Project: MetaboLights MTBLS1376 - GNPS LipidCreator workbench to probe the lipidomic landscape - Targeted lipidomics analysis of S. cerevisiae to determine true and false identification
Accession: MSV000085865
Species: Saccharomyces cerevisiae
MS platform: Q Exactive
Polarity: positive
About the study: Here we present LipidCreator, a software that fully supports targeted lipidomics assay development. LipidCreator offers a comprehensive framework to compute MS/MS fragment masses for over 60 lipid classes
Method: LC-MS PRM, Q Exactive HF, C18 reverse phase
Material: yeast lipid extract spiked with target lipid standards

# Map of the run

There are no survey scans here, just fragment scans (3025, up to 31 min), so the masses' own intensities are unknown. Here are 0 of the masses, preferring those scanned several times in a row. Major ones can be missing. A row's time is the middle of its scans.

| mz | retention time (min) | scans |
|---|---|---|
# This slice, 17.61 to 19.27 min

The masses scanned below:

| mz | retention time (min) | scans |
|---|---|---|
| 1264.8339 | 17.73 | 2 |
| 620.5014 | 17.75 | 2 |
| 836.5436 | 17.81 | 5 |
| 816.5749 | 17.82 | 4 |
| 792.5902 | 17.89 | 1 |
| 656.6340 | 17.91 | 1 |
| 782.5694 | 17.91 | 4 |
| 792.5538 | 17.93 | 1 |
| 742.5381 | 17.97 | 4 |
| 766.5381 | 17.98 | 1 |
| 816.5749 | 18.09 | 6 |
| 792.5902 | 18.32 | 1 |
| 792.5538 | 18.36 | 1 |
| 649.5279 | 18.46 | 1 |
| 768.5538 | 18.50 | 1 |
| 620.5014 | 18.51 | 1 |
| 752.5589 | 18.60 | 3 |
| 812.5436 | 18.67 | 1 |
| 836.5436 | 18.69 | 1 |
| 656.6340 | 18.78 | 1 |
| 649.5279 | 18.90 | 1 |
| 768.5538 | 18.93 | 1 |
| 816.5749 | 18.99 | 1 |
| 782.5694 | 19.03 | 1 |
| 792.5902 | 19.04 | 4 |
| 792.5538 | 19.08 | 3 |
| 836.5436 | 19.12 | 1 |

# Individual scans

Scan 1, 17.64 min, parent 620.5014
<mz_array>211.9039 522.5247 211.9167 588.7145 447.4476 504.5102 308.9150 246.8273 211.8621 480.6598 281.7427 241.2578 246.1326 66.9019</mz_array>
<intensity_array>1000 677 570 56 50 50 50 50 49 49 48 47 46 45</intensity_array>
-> The ion is C34H71NO6P+. This scan alone may not settle the call. Much of the strong signal is not assigned to this ion.

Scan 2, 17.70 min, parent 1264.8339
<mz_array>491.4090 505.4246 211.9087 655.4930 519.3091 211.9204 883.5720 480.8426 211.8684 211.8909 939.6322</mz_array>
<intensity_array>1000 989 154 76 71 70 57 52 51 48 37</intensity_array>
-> Tentatively the lipid CL 57:4 (C66H120O17P2, [M+NH4]+).
Assigned peaks:
  883.5720: C48H84O12P+
  519.3091: C26H48O8P+
  505.4246: C32H57O4+
  491.4090: C31H55O4+

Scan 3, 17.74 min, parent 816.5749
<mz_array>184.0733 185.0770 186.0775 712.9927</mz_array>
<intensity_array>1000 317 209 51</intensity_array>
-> [M+H]+ of PS 38:2, C44H82NO10P.

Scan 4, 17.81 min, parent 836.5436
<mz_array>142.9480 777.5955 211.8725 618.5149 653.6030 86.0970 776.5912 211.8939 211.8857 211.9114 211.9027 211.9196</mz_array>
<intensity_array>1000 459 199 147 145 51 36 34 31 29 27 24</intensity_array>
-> Tentative composition C46H79NO10P+. This spectrum alone may not be enough to confirm it. Much of the strong signal is not assigned to this ion.

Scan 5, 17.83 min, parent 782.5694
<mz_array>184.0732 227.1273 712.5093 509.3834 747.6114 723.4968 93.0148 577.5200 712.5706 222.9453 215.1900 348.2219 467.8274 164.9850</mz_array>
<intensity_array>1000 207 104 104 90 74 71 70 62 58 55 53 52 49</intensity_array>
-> [M+H]+ of PC 36:4, C44H80NO8P.
Assigned peaks:
  723.4968: C41H72O8P+
  577.5200: C37H69O4+
  227.1273: C12H19O4+

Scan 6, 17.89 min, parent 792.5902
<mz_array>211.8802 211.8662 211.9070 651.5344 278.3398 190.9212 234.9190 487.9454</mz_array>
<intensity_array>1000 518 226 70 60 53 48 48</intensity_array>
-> Tentative composition C46H83NO7P+. Much of the strong signal is not assigned to this ion.

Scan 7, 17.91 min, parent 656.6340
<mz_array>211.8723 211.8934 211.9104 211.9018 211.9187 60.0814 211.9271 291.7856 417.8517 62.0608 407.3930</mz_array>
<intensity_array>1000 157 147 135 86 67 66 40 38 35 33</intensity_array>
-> Reads as inorganic or metal-containing ion.

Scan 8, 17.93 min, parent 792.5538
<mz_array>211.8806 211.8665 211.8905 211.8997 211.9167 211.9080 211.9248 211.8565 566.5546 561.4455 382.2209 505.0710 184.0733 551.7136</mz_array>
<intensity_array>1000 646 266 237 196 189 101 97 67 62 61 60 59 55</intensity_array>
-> Tentative composition C45H79NO8P+. Much of the strong signal is not assigned to this ion.

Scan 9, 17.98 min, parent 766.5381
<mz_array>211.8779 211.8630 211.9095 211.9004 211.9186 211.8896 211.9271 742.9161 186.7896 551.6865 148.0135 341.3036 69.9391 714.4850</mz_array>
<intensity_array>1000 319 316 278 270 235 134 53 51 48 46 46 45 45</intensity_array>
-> Tentative composition C43H77NO8P+. Much of the strong signal is not assigned to this ion.

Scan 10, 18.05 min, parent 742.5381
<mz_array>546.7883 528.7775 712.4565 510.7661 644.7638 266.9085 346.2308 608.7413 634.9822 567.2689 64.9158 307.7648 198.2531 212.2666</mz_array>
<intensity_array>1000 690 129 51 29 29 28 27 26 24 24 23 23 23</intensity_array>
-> Tentative composition C41H77NO8P+. This scan alone may not settle the call. Much of the strong signal is not assigned to this ion.

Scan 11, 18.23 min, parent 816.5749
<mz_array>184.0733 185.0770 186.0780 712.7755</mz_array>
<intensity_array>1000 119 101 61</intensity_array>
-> Probably PS 38:2, C44H82NO10P, as [M+H]+. This scan alone may not settle the call.

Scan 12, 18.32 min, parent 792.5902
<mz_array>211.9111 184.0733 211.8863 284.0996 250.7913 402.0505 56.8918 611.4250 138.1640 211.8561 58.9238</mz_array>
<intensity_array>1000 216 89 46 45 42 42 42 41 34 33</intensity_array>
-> Tentative composition C46H83NO7P+. Much of the strong signal is not assigned to this ion.

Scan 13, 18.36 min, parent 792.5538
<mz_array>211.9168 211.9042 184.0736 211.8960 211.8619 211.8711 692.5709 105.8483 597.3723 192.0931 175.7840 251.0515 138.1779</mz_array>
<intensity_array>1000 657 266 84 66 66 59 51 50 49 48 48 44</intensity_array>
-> Tentative composition C45H79NO8P+. This scan alone may not settle the call. Much of the strong signal is not assigned to this ion.

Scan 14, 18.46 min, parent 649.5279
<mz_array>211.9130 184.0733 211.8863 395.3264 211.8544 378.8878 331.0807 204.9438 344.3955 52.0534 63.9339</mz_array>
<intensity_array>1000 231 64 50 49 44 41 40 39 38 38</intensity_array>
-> Tentative composition C35H74N2O6P+. Much of the strong signal is not assigned to this ion.

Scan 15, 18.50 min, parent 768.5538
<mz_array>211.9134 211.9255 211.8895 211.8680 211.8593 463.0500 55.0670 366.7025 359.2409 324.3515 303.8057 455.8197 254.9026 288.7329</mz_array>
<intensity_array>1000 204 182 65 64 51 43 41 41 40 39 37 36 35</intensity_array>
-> Tentative composition C43H79NO8P+. This scan alone may not settle the call. Much of the strong signal is not assigned to this ion.

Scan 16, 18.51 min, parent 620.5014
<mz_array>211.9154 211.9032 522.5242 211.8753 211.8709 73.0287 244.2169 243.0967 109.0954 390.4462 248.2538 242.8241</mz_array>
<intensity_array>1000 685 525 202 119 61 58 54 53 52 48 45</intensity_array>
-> The ion is C34H71NO6P+. This scan alone may not settle the call. Much of the strong signal is not assigned to this ion.

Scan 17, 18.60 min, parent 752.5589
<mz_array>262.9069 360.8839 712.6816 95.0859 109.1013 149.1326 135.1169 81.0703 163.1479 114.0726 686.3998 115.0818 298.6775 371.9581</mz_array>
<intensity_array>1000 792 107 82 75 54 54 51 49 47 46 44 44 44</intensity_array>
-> By mass alone: 149.1326 C11H17+, 135.1169 C10H15+, 109.1013 C8H13+, 95.0859 C7H11+, 81.0703 C6H9+. No formula scored well. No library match.

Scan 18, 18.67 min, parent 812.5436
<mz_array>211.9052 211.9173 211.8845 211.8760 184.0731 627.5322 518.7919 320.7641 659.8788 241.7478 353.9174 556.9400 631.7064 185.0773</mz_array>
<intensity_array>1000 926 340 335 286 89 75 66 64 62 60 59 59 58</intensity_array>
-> Tentative composition C44H79NO10P+. Much of the strong signal is not assigned to this ion.

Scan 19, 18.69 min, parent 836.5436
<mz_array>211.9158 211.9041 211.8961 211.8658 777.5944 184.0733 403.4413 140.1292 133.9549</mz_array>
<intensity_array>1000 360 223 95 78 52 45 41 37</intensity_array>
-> Tentative composition C46H79NO10P+. Much of the strong signal is not assigned to this ion.

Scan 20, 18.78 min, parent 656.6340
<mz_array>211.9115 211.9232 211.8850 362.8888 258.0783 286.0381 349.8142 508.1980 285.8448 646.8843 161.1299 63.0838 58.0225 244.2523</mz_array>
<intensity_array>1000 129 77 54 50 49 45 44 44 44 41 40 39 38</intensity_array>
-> Reads as inorganic or metal-containing ion.

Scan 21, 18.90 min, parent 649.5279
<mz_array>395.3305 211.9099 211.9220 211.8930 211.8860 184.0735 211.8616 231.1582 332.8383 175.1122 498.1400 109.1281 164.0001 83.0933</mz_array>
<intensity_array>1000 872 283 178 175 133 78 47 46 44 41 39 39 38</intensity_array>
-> Tentative composition C35H74N2O6P+. Much of the strong signal is not assigned to this ion.

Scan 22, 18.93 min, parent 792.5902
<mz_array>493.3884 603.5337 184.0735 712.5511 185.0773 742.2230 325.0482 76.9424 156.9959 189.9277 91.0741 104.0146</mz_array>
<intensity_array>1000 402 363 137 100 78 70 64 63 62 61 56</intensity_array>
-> Tentative composition C46H83NO7P+. This scan alone may not settle the call.

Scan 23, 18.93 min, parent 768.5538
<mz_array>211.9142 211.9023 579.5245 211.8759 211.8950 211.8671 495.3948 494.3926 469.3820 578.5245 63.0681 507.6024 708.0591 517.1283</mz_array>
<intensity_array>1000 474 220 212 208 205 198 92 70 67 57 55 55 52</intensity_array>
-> Tentative composition C43H79NO8P+. Much of the strong signal is not assigned to this ion.

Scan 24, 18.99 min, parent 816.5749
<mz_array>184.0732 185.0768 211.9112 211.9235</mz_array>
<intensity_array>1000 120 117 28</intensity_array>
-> Tentatively the lipid PC 36:3;O2 (C44H82NO10P, [M+H]+).

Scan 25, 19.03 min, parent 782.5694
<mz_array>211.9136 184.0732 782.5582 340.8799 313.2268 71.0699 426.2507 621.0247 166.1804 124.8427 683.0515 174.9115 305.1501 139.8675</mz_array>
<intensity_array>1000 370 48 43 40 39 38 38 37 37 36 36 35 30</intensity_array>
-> The ion is C44H81NO8P+. Much of the strong signal is not assigned to this ion.

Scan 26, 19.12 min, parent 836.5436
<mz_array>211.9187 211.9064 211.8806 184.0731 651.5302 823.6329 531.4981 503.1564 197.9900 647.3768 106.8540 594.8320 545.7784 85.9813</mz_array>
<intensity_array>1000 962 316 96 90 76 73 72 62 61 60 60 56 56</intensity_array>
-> Tentative composition C46H79NO10P+. This scan alone may not settle the call. Much of the strong signal is not assigned to this ion.

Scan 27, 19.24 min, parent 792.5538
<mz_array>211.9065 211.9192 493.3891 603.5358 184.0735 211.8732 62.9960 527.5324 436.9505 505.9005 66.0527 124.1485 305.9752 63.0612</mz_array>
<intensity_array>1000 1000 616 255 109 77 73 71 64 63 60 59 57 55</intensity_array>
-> Tentative composition C45H79NO8P+. Much of the strong signal is not assigned to this ion.

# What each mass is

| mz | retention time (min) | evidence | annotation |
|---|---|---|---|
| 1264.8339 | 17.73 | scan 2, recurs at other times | tentatively CL 57:4, C66H120O17P2 [M+NH4]+ (perhaps background, or a peak's tail) |
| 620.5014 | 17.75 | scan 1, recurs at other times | probably C34H71NO6P+ (the spectrum may be mixed) (perhaps background, or a peak's tail) |
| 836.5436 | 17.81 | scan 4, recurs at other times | tentatively C46H79NO10P+ (the spectrum may be mixed) (perhaps background, or a peak's tail) |
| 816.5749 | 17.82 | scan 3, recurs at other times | PS 38:2, C44H82NO10P [M+H]+ (perhaps background, or a peak's tail) |
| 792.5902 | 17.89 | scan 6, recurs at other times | tentatively C46H83NO7P+ (the spectrum may be mixed) (perhaps background, or a peak's tail) |
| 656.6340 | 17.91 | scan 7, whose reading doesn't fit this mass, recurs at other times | not assigned (perhaps background, or a peak's tail) |
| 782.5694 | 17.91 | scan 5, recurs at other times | PC 36:4, C44H80NO8P [M+H]+ (perhaps background, or a peak's tail) |
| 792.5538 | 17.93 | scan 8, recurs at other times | tentatively C45H79NO8P+ (the spectrum may be mixed) (perhaps background, or a peak's tail) |
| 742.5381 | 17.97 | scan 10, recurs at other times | tentatively C41H77NO8P+ (the spectrum may be mixed) (perhaps background, or a peak's tail) |
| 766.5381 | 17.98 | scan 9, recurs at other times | tentatively C43H77NO8P+ (the spectrum may be mixed) (perhaps background, or a peak's tail) |
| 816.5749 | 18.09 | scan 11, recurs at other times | likely PS 38:2, C44H82NO10P [M+H]+ (perhaps background, or a peak's tail) |
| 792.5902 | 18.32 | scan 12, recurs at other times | tentatively C46H83NO7P+ (the spectrum may be mixed) (perhaps background, or a peak's tail) |
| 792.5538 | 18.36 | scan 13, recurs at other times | tentatively C45H79NO8P+ (the spectrum may be mixed) (perhaps background, or a peak's tail) |
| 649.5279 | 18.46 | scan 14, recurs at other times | tentatively C35H74N2O6P+ (the spectrum may be mixed) (perhaps background, or a peak's tail) |
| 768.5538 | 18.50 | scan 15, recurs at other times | tentatively C43H79NO8P+ (the spectrum may be mixed) (perhaps background, or a peak's tail) |
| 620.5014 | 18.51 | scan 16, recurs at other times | probably C34H71NO6P+ (the spectrum may be mixed) (perhaps background, or a peak's tail) |
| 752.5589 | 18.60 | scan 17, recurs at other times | not assigned (perhaps background, or a peak's tail) |
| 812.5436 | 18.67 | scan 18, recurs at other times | tentatively C44H79NO10P+ (the spectrum may be mixed) (perhaps background, or a peak's tail) |
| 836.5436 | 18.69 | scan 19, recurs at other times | tentatively C46H79NO10P+ (the spectrum may be mixed) (perhaps background, or a peak's tail) |
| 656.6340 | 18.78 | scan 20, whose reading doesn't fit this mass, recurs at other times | not assigned (perhaps background, or a peak's tail) |
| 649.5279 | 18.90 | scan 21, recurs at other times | tentatively C35H74N2O6P+ (the spectrum may be mixed) (perhaps background, or a peak's tail) |
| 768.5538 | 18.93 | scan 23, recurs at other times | tentatively C43H79NO8P+ (the spectrum may be mixed) (perhaps background, or a peak's tail) |
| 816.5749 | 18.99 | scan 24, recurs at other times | tentatively PC 36:3;O2, C44H82NO10P [M+H]+ (perhaps background, or a peak's tail) |
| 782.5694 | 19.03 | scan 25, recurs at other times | probably C44H81NO8P+ (the spectrum may be mixed) (perhaps background, or a peak's tail) |
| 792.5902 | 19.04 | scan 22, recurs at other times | tentatively C46H83NO7P+ (perhaps background, or a peak's tail) |
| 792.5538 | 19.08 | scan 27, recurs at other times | tentatively C45H79NO8P+ (the spectrum may be mixed) (perhaps background, or a peak's tail) |
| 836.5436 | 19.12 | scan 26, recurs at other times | tentatively C46H79NO10P+ (the spectrum may be mixed) (perhaps background, or a peak's tail) |